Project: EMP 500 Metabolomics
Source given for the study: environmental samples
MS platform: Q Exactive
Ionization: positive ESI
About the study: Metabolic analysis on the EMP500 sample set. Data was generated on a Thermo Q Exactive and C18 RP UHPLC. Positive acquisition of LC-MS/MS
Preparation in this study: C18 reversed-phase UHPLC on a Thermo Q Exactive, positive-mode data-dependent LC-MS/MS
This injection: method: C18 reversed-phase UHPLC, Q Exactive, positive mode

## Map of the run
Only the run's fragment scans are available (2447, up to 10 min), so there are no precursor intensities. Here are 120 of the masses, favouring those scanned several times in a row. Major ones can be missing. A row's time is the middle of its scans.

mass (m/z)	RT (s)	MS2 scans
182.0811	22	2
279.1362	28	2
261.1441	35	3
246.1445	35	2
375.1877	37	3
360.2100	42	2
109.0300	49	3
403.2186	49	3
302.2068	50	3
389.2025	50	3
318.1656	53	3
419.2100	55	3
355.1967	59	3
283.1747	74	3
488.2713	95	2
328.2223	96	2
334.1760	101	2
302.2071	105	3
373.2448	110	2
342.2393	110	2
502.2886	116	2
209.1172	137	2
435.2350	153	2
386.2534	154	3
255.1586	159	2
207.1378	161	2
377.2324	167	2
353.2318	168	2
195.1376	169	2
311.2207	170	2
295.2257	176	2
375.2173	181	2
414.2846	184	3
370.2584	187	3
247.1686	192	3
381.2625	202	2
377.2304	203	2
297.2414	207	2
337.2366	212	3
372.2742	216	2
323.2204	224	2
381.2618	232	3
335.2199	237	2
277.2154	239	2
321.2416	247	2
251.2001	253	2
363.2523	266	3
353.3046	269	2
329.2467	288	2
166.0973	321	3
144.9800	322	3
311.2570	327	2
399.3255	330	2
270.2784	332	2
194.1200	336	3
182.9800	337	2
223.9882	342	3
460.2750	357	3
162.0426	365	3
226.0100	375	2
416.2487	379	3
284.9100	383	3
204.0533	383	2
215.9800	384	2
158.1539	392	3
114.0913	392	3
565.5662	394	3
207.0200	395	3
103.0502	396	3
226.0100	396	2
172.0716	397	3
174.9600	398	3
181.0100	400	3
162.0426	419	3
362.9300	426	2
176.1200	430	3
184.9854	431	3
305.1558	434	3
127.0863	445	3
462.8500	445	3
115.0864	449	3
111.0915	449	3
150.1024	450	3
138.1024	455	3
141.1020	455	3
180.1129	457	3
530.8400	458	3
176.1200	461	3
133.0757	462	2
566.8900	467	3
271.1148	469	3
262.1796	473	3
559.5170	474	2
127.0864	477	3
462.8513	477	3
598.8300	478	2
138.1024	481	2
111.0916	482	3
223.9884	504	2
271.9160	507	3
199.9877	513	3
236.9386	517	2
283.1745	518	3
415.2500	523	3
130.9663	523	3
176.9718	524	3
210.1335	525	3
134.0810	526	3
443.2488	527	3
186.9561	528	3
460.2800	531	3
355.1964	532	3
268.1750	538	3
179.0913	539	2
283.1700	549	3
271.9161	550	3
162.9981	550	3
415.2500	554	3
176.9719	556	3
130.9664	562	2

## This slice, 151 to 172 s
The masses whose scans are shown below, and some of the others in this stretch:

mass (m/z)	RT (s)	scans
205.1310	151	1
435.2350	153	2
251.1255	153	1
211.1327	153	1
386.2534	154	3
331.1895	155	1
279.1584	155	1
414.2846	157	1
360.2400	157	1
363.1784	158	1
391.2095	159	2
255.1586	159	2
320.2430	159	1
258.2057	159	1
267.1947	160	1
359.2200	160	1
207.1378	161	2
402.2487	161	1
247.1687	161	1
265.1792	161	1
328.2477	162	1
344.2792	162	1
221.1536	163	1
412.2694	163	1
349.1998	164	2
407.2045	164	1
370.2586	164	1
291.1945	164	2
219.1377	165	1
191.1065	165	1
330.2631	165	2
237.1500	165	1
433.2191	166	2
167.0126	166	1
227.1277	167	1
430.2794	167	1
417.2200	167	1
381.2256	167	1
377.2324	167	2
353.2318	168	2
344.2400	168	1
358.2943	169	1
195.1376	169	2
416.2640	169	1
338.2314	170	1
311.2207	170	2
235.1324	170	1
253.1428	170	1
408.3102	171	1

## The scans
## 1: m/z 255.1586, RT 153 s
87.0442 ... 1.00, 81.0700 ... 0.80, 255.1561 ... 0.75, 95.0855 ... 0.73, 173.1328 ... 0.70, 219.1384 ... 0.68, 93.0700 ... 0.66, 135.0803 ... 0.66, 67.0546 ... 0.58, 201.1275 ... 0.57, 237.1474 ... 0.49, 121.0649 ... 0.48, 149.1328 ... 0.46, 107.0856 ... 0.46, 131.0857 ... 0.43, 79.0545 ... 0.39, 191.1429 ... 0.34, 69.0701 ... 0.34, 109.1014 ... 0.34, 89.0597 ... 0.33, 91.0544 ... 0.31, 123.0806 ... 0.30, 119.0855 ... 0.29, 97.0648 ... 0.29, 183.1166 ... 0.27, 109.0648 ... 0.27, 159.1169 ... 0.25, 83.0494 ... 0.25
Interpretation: Neutral losses: H2O to 237.1474, 2 H2O to 219.1384, 3 H2O to 201.1275, CH2O2 + H2O to 191.1429. By mass alone: 149.1328 C11H17+, 123.0806 C8H11O+, 119.0855 C9H11+, 109.1014 C8H13+, 107.0856 C8H11+, 95.0855 C7H11+, 93.0700 C7H9+, 91.0544 C7H7+, 89.0597 C4H9O2+, 87.0442 C4H7O2+, 83.0494 C5H7O+, 81.0700 C6H9+, 79.0545 C6H7+, 69.0701 C5H9+, 67.0546 C5H7+.

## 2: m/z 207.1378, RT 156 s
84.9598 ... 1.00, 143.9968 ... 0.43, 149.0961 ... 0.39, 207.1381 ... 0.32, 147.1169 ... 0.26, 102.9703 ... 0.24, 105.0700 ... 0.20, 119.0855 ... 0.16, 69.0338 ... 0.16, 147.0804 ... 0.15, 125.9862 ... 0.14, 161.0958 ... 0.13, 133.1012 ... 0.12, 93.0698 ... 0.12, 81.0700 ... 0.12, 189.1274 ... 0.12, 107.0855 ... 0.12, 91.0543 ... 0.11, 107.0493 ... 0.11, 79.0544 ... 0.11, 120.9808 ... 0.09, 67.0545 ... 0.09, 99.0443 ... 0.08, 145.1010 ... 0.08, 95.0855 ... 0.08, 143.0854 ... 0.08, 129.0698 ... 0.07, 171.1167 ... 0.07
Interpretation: The ion is C13H19O2+. Estimated probability 1.00.
Annotated peaks: 67.0545: C5H7+; 69.0338: C4H5O+; 79.0544: C6H7+; 81.0700: C6H9+; 91.0543: C7H7+; 93.0698: C7H9+; 95.0855: C7H11+; 99.0443: C5H7O2+; 105.0700: C8H9+; 107.0493: C7H7O+; 107.0855: C8H11+; 119.0855: C9H11+ (C4H8O2 lost); 129.0698: C10H9+; 133.1012: C10H13+ (C3H6O2 lost); 143.0854: C11H11+; 145.1010: C11H13+ (C2H6O2 lost); 147.0804: C10H11O+ (C3H8O lost); 147.1169: C11H15+ (C2H4O2 lost); 149.0961: C10H13O+ (C3H6O lost); 161.0958: C11H13O+ (C2H6O lost); 171.1167: C13H15+ (2 H2O lost); 189.1274: C13H17O+ (H2O lost); 207.1381: precursor

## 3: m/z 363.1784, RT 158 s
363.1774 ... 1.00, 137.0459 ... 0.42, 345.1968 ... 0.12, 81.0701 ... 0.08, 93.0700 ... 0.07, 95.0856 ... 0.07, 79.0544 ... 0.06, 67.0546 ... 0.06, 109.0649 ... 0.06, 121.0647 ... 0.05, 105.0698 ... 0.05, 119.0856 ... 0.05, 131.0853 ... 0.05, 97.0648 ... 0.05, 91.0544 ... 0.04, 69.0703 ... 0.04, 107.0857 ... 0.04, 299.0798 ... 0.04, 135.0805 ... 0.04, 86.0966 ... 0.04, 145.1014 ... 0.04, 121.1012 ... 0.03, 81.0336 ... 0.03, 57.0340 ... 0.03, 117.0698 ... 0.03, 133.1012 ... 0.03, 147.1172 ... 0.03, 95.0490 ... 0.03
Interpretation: C20H27O6+; most likely C20H26O6 as [M+H]+. No structure assigned. This scan alone may not settle the call. Estimated probability 0.81.
Chance of each structure for C20H26O6 [M+H]+: Secoisolariciresinol, COc1cc(CC(CO)C(CO)Cc2ccc(O)c(OC)c2)ccc1O (25%); none of these (75%)
Annotated peaks: 57.0340: C3H5O+; 67.0546: C5H7+; 69.0703: C5H9+; 79.0544: C6H7+; 81.0336: C5H5O+; 81.0701: C6H9+; 91.0544: C7H7+; 93.0700: C7H9+; 95.0490: C6H7O+; 95.0856: C7H11+; 97.0648: C6H9O+; 105.0698: C8H9+; 107.0857: C8H11+; 109.0649: C7H9O+; 117.0698: C9H9+; 119.0856: C9H11+; 121.0647: C8H9O+; 131.0853: C10H11+; 133.1012: C10H13+; 135.0805: C9H11O+; 145.1014: C11H13+; 147.1172: C11H15+; 363.1774: precursor

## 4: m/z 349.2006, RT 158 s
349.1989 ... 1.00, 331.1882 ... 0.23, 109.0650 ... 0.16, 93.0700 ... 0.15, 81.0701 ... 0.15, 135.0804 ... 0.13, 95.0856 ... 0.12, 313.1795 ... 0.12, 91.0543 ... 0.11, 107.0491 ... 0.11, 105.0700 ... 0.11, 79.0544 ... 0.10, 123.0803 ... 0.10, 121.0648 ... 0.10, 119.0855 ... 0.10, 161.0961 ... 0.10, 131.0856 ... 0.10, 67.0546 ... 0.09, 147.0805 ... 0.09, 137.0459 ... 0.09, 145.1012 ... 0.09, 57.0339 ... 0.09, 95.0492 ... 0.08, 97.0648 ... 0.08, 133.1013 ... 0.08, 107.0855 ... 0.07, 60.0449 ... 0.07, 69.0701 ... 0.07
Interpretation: The ion is C20H29O5+. Estimated probability 1.00.
Annotated peaks: 57.0339: C3H5O+; 67.0546: C5H7+; 69.0701: C5H9+; 79.0544: C6H7+; 81.0701: C6H9+; 91.0543: C7H7+; 93.0700: C7H9+; 95.0492: C6H7O+; 95.0856: C7H11+; 97.0648: C6H9O+; 105.0700: C8H9+; 107.0491: C7H7O+; 107.0855: C8H11+; 109.0650: C7H9O+; 119.0855: C9H11+; 121.0648: C8H9O+; 123.0803: C8H11O+; 131.0856: C10H11+; 133.1013: C10H13+; 135.0804: C9H11O+; 145.1012: C11H13+; 147.0805: C10H11O+; 161.0961: C11H13O+; 313.1795: C20H25O3+ (2 H2O lost); 331.1882: C20H27O4+ (H2O lost); 349.1989: precursor

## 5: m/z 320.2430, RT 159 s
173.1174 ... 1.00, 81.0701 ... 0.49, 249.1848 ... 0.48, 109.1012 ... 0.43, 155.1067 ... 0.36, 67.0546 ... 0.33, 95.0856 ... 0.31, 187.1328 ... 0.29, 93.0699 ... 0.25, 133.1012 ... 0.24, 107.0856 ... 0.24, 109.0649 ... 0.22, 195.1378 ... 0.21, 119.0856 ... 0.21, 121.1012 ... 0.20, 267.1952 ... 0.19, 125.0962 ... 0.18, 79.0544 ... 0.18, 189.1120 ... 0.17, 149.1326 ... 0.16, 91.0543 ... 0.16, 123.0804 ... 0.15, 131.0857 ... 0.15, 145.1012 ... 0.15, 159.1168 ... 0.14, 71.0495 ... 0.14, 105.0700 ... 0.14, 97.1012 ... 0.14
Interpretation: Tentatively the lipid FA 16:1;O3 (C16H30O5, [M+NH4]+). Estimated probability 0.55.
Annotated peaks: 67.0546: C5H7+; 71.0495: C4H7O+; 79.0544: C6H7+; 81.0701: C6H9+; 91.0543: C7H7+; 93.0699: C7H9+; 95.0856: C7H11+; 97.1012: C7H13+; 105.0700: C8H9+; 107.0856: C8H11+; 109.0649: C7H9O+; 109.1012: C8H13+; 119.0856: C9H11+; 123.0804: C8H11O+; 125.0962: C8H13O+; 131.0857: C10H11+; 133.1012: C10H13+; 145.1012: C11H13+; 149.1326: C11H17+; 155.1067: C9H15O2+; 159.1168: C12H15+; 173.1174: C9H17O3+; 187.1328: C10H19O3+; 189.1120: C9H17O4+; 249.1848: C16H25O2+; 267.1952: C16H27O3+ (2 H2O + NH3 lost)

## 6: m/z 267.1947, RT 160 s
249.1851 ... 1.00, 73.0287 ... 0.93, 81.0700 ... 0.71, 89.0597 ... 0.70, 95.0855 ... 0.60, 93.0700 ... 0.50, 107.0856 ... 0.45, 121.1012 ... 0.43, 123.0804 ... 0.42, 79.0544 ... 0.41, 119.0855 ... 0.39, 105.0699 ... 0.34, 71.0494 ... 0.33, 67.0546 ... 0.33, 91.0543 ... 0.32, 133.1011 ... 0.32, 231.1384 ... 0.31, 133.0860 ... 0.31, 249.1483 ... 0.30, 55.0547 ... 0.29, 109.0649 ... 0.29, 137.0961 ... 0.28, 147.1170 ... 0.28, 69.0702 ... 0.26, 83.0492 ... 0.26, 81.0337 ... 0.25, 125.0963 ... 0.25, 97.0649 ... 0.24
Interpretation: Elutes with scan 5, and the two masses fit one molecule, C16H30O5, as [M+NH4]+ there and [M+H-2H2O]+ here. That would make the ion C16H27O3+.
Annotated peaks: 55.0547: C4H7+; 67.0546: C5H7+; 69.0702: C5H9+; 71.0494: C4H7O+; 79.0544: C6H7+; 81.0337: C5H5O+; 81.0700: C6H9+; 83.0492: C5H7O+; 91.0543: C7H7+; 93.0700: C7H9+; 95.0855: C7H11+; 97.0649: C6H9O+; 105.0699: C8H9+; 107.0856: C8H11+; 109.0649: C7H9O+; 119.0855: C9H11+; 123.0804: C8H11O+; 125.0963: C8H13O+; 133.1011: C10H13+; 137.0961: C9H13O+; 147.1170: C11H15+; 249.1851: C16H25O2+ (H2O lost)

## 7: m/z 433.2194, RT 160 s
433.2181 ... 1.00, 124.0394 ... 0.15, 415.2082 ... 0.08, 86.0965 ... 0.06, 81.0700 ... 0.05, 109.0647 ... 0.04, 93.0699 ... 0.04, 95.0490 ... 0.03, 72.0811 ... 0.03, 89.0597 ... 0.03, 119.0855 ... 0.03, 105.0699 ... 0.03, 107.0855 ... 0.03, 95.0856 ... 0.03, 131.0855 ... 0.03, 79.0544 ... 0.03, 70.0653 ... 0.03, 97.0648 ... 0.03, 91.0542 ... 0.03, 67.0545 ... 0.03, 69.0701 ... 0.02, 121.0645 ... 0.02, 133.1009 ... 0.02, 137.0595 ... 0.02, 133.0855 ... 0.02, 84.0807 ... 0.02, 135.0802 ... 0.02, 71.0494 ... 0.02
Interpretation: Neutral losses: H2O to 415.2082. By mass alone: 133.1009 C10H13+, 131.0855 C10H11+, 119.0855 C9H11+, 107.0855 C8H11+, 105.0699 C8H9+, 95.0856 C7H11+, 93.0699 C7H9+, 91.0542 C7H7+, 89.0597 C4H9O2+, 86.0965 C5H12N+, 84.0807 C5H10N+, 81.0700 C6H9+, 79.0544 C6H7+, 72.0811 C4H10N+, 71.0494 C4H7O+, 70.0653 C4H8N+, 69.0701 C5H9+, 67.0545 C5H7+.

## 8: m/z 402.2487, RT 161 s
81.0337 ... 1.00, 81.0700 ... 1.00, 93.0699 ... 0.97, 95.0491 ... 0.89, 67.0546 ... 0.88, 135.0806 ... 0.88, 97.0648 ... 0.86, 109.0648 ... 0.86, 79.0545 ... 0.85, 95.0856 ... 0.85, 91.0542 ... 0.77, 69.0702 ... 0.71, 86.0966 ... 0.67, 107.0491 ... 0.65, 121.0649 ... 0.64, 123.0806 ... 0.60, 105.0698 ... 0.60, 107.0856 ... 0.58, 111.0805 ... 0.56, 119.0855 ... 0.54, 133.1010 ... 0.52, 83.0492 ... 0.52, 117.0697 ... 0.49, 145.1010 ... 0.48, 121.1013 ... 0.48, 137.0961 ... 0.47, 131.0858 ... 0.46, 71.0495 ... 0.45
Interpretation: The ion is C20H36NO7+. Another ion of the same compound would help confirm this. Estimated probability 0.98.
Annotated peaks: 67.0546: C5H7+; 69.0702: C5H9+; 71.0495: C4H7O+; 79.0545: C6H7+; 81.0337: C5H5O+; 81.0700: C6H9+; 83.0492: C5H7O+; 86.0966: C5H12N+; 91.0542: C7H7+; 93.0699: C7H9+; 95.0491: C6H7O+; 95.0856: C7H11+; 97.0648: C6H9O+; 105.0698: C8H9+; 107.0491: C7H7O+; 107.0856: C8H11+; 109.0648: C7H9O+; 111.0805: C7H11O+; 117.0697: C9H9+; 119.0855: C9H11+; 121.0649: C8H9O+; 123.0806: C8H11O+; 131.0858: C10H11+; 133.1010: C10H13+; 135.0806: C9H11O+; 137.0961: C9H13O+; 145.1010: C11H13+

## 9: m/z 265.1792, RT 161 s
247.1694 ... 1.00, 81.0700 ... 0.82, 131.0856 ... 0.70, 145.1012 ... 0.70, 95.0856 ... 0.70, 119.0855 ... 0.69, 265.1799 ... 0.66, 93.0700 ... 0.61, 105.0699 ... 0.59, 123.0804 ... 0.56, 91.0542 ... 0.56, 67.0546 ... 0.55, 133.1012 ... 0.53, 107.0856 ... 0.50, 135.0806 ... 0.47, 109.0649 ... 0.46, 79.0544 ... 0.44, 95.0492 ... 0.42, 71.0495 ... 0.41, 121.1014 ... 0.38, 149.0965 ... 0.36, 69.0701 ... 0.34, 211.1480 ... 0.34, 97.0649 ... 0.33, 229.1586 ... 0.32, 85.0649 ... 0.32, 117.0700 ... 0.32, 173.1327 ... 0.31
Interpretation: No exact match. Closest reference: FA 18:3;O2 ([M+H-H2O]+ 293.2111), shifted by -28.0313 (-C2H4). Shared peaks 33, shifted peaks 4. Ion formula C16H25O3+. The link is tentative.
Annotated peaks: 67.0546: C5H7+; 69.0701: C5H9+; 71.0495: C4H7O+; 79.0544: C6H7+; 81.0700: C6H9+; 85.0649: C5H9O+; 91.0542: C7H7+; 93.0700: C7H9+; 95.0492: C6H7O+; 95.0856: C7H11+; 97.0649: C6H9O+; 105.0699: C8H9+; 107.0856: C8H11+; 109.0649: C7H9O+; 117.0700: C9H9+; 119.0855: C9H11+; 123.0804: C8H11O+; 131.0856: C10H11+; 133.1012: C10H13+; 135.0806: C9H11O+; 145.1012: C11H13+; 149.0965: C10H13O+; 247.1694: C16H23O2+ (H2O lost); 265.1799: precursor

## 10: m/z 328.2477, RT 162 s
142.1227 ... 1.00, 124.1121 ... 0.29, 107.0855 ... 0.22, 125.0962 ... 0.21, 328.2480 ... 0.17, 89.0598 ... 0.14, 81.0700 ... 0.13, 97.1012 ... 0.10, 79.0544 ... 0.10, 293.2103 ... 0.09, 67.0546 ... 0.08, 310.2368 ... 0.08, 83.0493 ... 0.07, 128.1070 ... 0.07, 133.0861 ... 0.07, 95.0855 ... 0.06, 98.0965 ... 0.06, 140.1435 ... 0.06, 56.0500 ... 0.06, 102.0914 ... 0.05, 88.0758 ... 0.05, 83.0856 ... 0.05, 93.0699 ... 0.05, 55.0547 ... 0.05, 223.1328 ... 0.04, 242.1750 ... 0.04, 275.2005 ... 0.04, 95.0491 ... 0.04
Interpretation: The ion is C18H34NO4+. Estimated probability 0.98.
Annotated peaks: 55.0547: C4H7+; 56.0500: C3H6N+; 67.0546: C5H7+; 79.0544: C6H7+; 81.0700: C6H9+; 83.0493: C5H7O+; 83.0856: C6H11+; 88.0758: C4H10NO+; 93.0699: C7H9+; 95.0491: C6H7O+; 95.0855: C7H11+; 97.1012: C7H13+; 98.0965: C6H12N+; 102.0914: C5H12NO+; 107.0855: C8H11+; 124.1121: C8H14N+; 125.0962: C8H13O+; 128.1070: C7H14NO+; 140.1435: C9H18N+; 142.1227: C8H16NO+; 242.1750: C13H24NO3+ (C5H10O lost); 275.2005: C18H27O2+ (2 H2O + NH3 lost); 293.2103: C18H29O3+ (H2O + NH3 lost); 310.2368: C18H32NO3+ (H2O lost); 328.2480: precursor

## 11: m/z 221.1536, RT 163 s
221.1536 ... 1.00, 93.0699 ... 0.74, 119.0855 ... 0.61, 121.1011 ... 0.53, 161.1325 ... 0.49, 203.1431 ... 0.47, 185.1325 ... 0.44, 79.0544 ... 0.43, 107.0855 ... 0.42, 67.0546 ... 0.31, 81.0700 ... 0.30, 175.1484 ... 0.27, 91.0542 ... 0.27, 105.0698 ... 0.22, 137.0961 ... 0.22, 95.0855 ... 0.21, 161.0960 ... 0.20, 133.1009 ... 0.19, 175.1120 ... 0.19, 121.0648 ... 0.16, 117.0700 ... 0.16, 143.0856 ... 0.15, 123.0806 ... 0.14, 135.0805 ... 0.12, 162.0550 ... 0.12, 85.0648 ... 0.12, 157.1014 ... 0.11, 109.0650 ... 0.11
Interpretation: The ion is C14H21O2+. Estimated probability 1.00.
Annotated peaks: 67.0546: C5H7+; 79.0544: C6H7+; 81.0700: C6H9+; 85.0648: C5H9O+; 91.0542: C7H7+; 93.0699: C7H9+; 95.0855: C7H11+; 105.0698: C8H9+; 107.0855: C8H11+; 109.0650: C7H9O+; 117.0700: C9H9+; 119.0855: C9H11+; 121.0648: C8H9O+; 123.0806: C8H11O+ (C6H10O lost); 133.1009: C10H13+ (C4H8O2 lost); 135.0805: C9H11O+ (C5H10O lost); 137.0961: C9H13O+ (C5H8O lost); 143.0856: C11H11+; 157.1014: C12H13+; 161.0960: C11H13O+ (C3H8O lost); 161.1325: C12H17+ (C2H4O2 lost); 175.1120: C12H15O+ (C2H6O lost); 175.1484: C13H19+ (CH2O2 lost); 185.1325: C14H17+ (2 H2O lost); 203.1431: C14H19O+ (H2O lost); 221.1536: precursor

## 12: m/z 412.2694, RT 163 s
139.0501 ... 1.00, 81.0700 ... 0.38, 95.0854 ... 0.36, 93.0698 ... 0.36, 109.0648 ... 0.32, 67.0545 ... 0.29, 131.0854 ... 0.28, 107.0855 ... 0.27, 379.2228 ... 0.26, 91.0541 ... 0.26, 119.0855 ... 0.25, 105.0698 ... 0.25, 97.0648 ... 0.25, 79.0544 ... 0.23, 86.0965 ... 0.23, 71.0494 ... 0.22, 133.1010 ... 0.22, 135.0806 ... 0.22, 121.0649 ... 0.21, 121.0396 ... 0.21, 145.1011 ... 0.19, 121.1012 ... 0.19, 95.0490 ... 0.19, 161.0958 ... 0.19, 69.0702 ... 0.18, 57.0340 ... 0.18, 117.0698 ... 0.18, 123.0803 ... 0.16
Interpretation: The ion is C22H38NO6+. Estimated probability 1.00.
Annotated peaks: 57.0340: C3H5O+; 67.0545: C5H7+; 69.0702: C5H9+; 71.0494: C4H7O+; 79.0544: C6H7+; 81.0700: C6H9+; 91.0541: C7H7+; 93.0698: C7H9+; 95.0490: C6H7O+; 95.0854: C7H11+; 97.0648: C6H9O+; 105.0698: C8H9+; 107.0855: C8H11+; 109.0648: C7H9O+; 117.0698: C9H9+; 119.0855: C9H11+; 121.0649: C8H9O+; 123.0803: C8H11O+; 131.0854: C10H11+; 133.1010: C10H13+; 135.0806: C9H11O+; 145.1011: C11H13+; 161.0958: C11H13O+

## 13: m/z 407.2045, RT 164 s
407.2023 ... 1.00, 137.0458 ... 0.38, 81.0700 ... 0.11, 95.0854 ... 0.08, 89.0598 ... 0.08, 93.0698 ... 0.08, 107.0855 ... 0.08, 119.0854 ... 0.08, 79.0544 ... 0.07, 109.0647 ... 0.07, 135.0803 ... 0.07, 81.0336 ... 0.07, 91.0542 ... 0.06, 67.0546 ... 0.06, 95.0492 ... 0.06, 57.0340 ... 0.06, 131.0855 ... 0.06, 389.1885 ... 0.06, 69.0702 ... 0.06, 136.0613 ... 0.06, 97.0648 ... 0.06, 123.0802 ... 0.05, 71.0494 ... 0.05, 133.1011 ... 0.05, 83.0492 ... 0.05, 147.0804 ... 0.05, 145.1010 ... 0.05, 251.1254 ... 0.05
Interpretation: By mass alone: 145.1010 C11H13+, 133.1011 C10H13+, 131.0855 C10H11+, 119.0854 C9H11+, 107.0855 C8H11+, 95.0854 C7H11+, 93.0698 C7H9+, 91.0542 C7H7+, 89.0598 C4H9O2+, 81.0700 C6H9+, 79.0544 C6H7+, 71.0494 C4H7O+, 69.0702 C5H9+, 67.0546 C5H7+, 57.0340 C3H5O+.

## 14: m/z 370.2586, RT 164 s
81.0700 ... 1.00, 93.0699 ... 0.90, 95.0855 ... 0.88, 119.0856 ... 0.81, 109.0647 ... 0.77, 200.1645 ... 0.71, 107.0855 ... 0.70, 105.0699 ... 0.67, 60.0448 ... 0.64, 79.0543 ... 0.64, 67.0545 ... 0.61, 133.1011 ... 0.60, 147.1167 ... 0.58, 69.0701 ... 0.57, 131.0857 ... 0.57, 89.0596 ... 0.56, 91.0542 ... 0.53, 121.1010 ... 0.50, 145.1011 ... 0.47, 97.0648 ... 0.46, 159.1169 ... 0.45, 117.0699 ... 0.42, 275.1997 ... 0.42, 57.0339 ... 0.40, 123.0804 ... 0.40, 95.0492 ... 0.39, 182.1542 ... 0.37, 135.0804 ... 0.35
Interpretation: The ion is C20H36NO5+. Estimated probability 1.00.
Annotated peaks: 57.0339: C3H5O+; 67.0545: C5H7+; 69.0701: C5H9+; 79.0543: C6H7+; 81.0700: C6H9+; 91.0542: C7H7+; 93.0699: C7H9+; 95.0492: C6H7O+; 95.0855: C7H11+; 97.0648: C6H9O+; 105.0699: C8H9+; 107.0855: C8H11+; 109.0647: C7H9O+; 117.0699: C9H9+; 119.0856: C9H11+; 123.0804: C8H11O+; 131.0857: C10H11+; 133.1011: C10H13+; 135.0804: C9H11O+; 145.1011: C11H13+; 147.1167: C11H15+; 159.1169: C12H15+; 182.1542: C11H20NO+; 200.1645: C11H22NO2+; 275.1997: C18H27O2+

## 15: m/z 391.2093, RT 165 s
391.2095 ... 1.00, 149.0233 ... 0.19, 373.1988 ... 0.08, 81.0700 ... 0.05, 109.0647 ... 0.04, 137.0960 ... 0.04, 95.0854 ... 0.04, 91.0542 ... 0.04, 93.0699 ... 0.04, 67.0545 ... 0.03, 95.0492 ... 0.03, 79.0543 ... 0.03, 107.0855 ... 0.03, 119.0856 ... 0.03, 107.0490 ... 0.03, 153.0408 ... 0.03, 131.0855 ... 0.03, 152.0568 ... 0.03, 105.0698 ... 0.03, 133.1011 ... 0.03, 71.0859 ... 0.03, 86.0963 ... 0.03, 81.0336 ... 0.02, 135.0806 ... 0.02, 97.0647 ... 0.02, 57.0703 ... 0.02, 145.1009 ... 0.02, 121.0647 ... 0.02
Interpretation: Neutral losses: H2O to 373.1988. By mass alone: 145.1009 C11H13+, 135.0806 C9H11O+, 133.1011 C10H13+, 131.0855 C10H11+, 119.0856 C9H11+, 107.0855 C8H11+, 105.0698 C8H9+, 95.0854 C7H11+, 93.0699 C7H9+, 91.0542 C7H7+, 86.0963 C5H12N+, 81.0700 C6H9+, 79.0543 C6H7+, 71.0859 C5H11+, 67.0545 C5H7+, 57.0703 C4H9+.

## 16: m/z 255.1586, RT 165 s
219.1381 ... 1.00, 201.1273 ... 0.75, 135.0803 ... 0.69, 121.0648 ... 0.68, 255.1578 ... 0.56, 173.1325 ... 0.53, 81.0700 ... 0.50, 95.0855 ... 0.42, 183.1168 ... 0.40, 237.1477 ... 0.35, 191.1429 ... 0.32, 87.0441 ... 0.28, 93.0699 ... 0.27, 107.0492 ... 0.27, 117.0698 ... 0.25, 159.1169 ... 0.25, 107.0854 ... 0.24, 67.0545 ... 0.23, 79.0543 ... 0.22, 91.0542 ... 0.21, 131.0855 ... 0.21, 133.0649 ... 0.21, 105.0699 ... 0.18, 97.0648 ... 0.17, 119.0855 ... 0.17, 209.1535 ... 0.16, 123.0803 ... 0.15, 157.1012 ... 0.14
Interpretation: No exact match. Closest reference: FA 18:2;O3 ([M+H-H2O]+ 311.2217), shifted by -56.0626 (-C4H8). 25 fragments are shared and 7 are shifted. That gives C14H23O4+. The formula is firmer than the structure.
Annotated peaks: 67.0545: C5H7+; 79.0543: C6H7+; 81.0700: C6H9+; 91.0542: C7H7+; 93.0699: C7H9+; 95.0855: C7H11+; 97.0648: C6H9O+; 105.0699: C8H9+; 107.0492: C7H7O+; 107.0854: C8H11+; 117.0698: C9H9+; 119.0855: C9H11+; 121.0648: C8H9O+; 123.0803: C8H11O+; 131.0855: C10H11+; 135.0803: C9H11O+; 159.1169: C12H15+; 173.1325: C13H17+; 183.1168: C14H15+; 201.1273: C14H17O+ (3 H2O lost); 219.1381: C14H19O2+ (2 H2O lost); 237.1477: C14H21O3+ (H2O lost); 255.1578: precursor

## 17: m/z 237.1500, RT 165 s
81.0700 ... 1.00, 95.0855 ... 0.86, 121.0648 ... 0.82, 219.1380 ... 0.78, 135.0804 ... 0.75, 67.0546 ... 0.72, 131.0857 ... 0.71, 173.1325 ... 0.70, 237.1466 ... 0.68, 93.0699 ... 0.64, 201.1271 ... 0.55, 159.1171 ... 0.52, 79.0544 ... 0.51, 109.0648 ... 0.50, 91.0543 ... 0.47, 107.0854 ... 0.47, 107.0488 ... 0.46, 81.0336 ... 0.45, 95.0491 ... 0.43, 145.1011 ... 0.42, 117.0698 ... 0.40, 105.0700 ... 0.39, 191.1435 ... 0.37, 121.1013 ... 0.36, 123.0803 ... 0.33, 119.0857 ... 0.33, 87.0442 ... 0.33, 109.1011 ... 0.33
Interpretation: By mass alone: 173.1325 C13H17+, 159.1171 C12H15+, 145.1011 C11H13+, 131.0857 C10H11+, 119.0857 C9H11+, 117.0698 C9H9+, 109.1011 C8H13+, 107.0854 C8H11+, 105.0700 C8H9+, 95.0855 C7H11+, 93.0699 C7H9+, 91.0543 C7H7+, 87.0442 C4H7O2+, 81.0700 C6H9+, 81.0336 C5H5O+, 79.0544 C6H7+, 67.0546 C5H7+.

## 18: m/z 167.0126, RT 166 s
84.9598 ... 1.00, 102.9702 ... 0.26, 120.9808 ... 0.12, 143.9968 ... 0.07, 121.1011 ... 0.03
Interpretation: Reads as inorganic or metal-containing ion. Estimated probability 0.80.

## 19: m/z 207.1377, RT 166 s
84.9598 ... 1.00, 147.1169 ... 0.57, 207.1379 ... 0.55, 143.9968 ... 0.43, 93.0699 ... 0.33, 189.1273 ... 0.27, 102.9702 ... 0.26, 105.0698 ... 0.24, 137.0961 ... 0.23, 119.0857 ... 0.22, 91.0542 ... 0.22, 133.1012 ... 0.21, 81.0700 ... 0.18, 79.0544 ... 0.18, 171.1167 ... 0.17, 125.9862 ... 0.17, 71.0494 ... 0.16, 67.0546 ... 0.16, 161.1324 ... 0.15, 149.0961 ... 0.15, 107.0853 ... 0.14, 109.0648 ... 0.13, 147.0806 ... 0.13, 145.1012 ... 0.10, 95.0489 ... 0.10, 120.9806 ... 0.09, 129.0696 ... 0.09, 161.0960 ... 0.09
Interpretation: The ion is C13H19O2+. Estimated probability 0.99.
Annotated peaks: 67.0546: C5H7+; 71.0494: C4H7O+; 79.0544: C6H7+; 81.0700: C6H9+; 91.0542: C7H7+; 93.0699: C7H9+; 95.0489: C6H7O+; 105.0698: C8H9+; 107.0853: C8H11+; 109.0648: C7H9O+ (C6H10O lost); 119.0857: C9H11+ (C4H8O2 lost); 129.0696: C10H9+; 133.1012: C10H13+ (C3H6O2 lost); 137.0961: C9H13O+ (C4H6O lost); 145.1012: C11H13+ (C2H6O2 lost); 147.0806: C10H11O+ (C3H8O lost); 147.1169: C11H15+ (C2H4O2 lost); 149.0961: C10H13O+ (C3H6O lost); 161.0960: C11H13O+ (C2H6O lost); 161.1324: C12H17+ (CH2O2 lost); 171.1167: C13H15+ (2 H2O lost); 189.1273: C13H17O+ (H2O lost); 207.1379: precursor

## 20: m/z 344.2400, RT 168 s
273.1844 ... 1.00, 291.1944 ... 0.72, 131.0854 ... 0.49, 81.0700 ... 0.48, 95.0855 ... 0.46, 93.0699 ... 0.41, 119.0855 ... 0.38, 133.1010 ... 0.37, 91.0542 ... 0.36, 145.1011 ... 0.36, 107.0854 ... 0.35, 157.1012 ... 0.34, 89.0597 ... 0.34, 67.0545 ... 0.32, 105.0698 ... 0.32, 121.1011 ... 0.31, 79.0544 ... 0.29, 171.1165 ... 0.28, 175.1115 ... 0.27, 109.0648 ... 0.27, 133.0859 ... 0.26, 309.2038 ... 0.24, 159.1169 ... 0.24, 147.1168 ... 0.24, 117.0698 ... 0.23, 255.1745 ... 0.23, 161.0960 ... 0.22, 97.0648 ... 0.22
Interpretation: Tentatively the lipid FA 18:3;O3 (C18H30O5, [M+NH4]+). Estimated probability 0.56.
Annotated peaks: 67.0545: C5H7+; 79.0544: C6H7+; 81.0700: C6H9+; 91.0542: C7H7+; 93.0699: C7H9+; 95.0855: C7H11+; 97.0648: C6H9O+; 105.0698: C8H9+; 107.0854: C8H11+; 109.0648: C7H9O+; 117.0698: C9H9+; 119.0855: C9H11+; 131.0854: C10H11+; 133.1010: C10H13+; 145.1011: C11H13+; 147.1168: C11H15+; 157.1012: C12H13+; 159.1169: C12H15+; 161.0960: C11H13O+; 171.1165: C13H15+; 175.1115: C12H15O+; 255.1745: C18H23O+; 273.1844: C18H25O2+; 291.1944: C18H27O3+ (2 H2O + NH3 lost)

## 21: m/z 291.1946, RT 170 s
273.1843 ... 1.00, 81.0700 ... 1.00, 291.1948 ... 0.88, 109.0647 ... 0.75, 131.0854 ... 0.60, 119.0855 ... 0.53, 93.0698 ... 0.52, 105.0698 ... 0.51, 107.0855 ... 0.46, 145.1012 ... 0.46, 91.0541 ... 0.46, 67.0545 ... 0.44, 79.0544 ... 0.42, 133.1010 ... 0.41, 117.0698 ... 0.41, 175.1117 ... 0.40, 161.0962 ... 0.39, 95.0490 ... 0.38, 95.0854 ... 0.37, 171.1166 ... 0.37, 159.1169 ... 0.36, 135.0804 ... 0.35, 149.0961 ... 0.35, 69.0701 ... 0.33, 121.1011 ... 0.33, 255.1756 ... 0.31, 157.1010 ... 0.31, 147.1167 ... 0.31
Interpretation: Elutes with scan 20, and together they fit one molecule, C18H30O5, as [M+NH4]+ there and [M+H-2H2O]+ here. The ion is then C18H27O3+.
Annotated peaks: 79.0544: C6H7+; 81.0700: C6H9+; 91.0541: C7H7+; 93.0698: C7H9+; 95.0490: C6H7O+; 95.0854: C7H11+; 105.0698: C8H9+; 107.0855: C8H11+; 109.0647: C7H9O+; 117.0698: C9H9+; 119.0855: C9H11+; 131.0854: C10H11+; 133.1010: C10H13+; 135.0804: C9H11O+; 145.1012: C11H13+; 147.1167: C11H15+; 149.0961: C10H13O+; 157.1010: C12H13+; 159.1169: C12H15+; 161.0962: C11H13O+; 171.1166: C13H15+; 175.1117: C12H15O+; 255.1756: C18H23O+ (2 H2O lost); 273.1843: C18H25O2+ (H2O lost); 291.1948: precursor

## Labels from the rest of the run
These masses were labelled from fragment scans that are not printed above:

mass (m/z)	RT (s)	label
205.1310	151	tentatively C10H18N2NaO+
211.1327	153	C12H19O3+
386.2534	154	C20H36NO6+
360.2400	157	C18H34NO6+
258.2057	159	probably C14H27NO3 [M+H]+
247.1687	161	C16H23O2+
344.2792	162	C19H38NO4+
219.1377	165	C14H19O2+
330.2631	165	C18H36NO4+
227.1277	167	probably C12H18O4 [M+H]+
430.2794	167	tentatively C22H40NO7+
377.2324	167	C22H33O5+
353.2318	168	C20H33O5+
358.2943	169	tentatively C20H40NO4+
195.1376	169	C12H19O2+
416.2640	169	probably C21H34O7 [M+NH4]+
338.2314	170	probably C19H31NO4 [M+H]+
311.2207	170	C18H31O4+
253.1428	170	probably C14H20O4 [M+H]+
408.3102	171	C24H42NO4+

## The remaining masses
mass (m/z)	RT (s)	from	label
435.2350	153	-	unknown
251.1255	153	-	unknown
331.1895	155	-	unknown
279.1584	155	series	probably an ethoxylated polymer, in a series with steps of C2H4O
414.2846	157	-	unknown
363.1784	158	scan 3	probably C20H26O6 [M+H]+
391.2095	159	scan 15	unknown
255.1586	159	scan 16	C14H23O4+
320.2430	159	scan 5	tentatively FA 16:1;O3, C16H30O5 [M+NH4]+
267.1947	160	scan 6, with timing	probably [M+H-2H2O]+ of the molecule that gives 320.2430 (tentatively FA 16:1;O3)
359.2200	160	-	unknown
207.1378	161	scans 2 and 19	C13H19O2+
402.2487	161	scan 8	probably C20H36NO7+
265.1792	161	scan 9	C16H25O3+
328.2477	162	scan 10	C18H34NO4+
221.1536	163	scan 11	C14H21O2+
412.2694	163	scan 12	C22H38NO6+
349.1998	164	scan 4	C20H29O5+
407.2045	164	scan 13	unknown
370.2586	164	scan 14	C20H36NO5+
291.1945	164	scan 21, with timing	probably [M+H-2H2O]+ of the molecule that gives 344.2400 (tentatively FA 18:3;O3)
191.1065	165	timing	probably [M+H-2H2O]+ of the molecule that gives 227.1277 (C12H18O4)
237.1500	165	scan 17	unknown
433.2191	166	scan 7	unknown
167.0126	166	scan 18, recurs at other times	probably an inorganic or metal-containing ion (perhaps background, or a peak's tail)
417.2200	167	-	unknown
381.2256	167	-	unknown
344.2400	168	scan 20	tentatively FA 18:3;O3, C18H30O5 [M+NH4]+
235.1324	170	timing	probably [M+H-H2O]+ of the molecule that gives 253.1428 (C14H20O4)

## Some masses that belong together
- At 159 s, 2 masses probably come from one molecule, tentatively FA 16:1;O3 (C16H30O5): 320.2430 [M+NH4]+ and 267.1947 [M+H-2H2O]+.
- At 167 s, 2 masses probably come from one molecule, C12H18O4: 227.1277 [M+H]+ and 191.1065 [M+H-2H2O]+.
- At 168 s, 2 masses probably come from one molecule, tentatively FA 18:3;O3 (C18H30O5): 344.2400 [M+NH4]+ and 291.1945 [M+H-2H2O]+.
- At 170 s, 2 masses probably come from one molecule, C14H20O4: 253.1428 [M+H]+ and 235.1324 [M+H-H2O]+.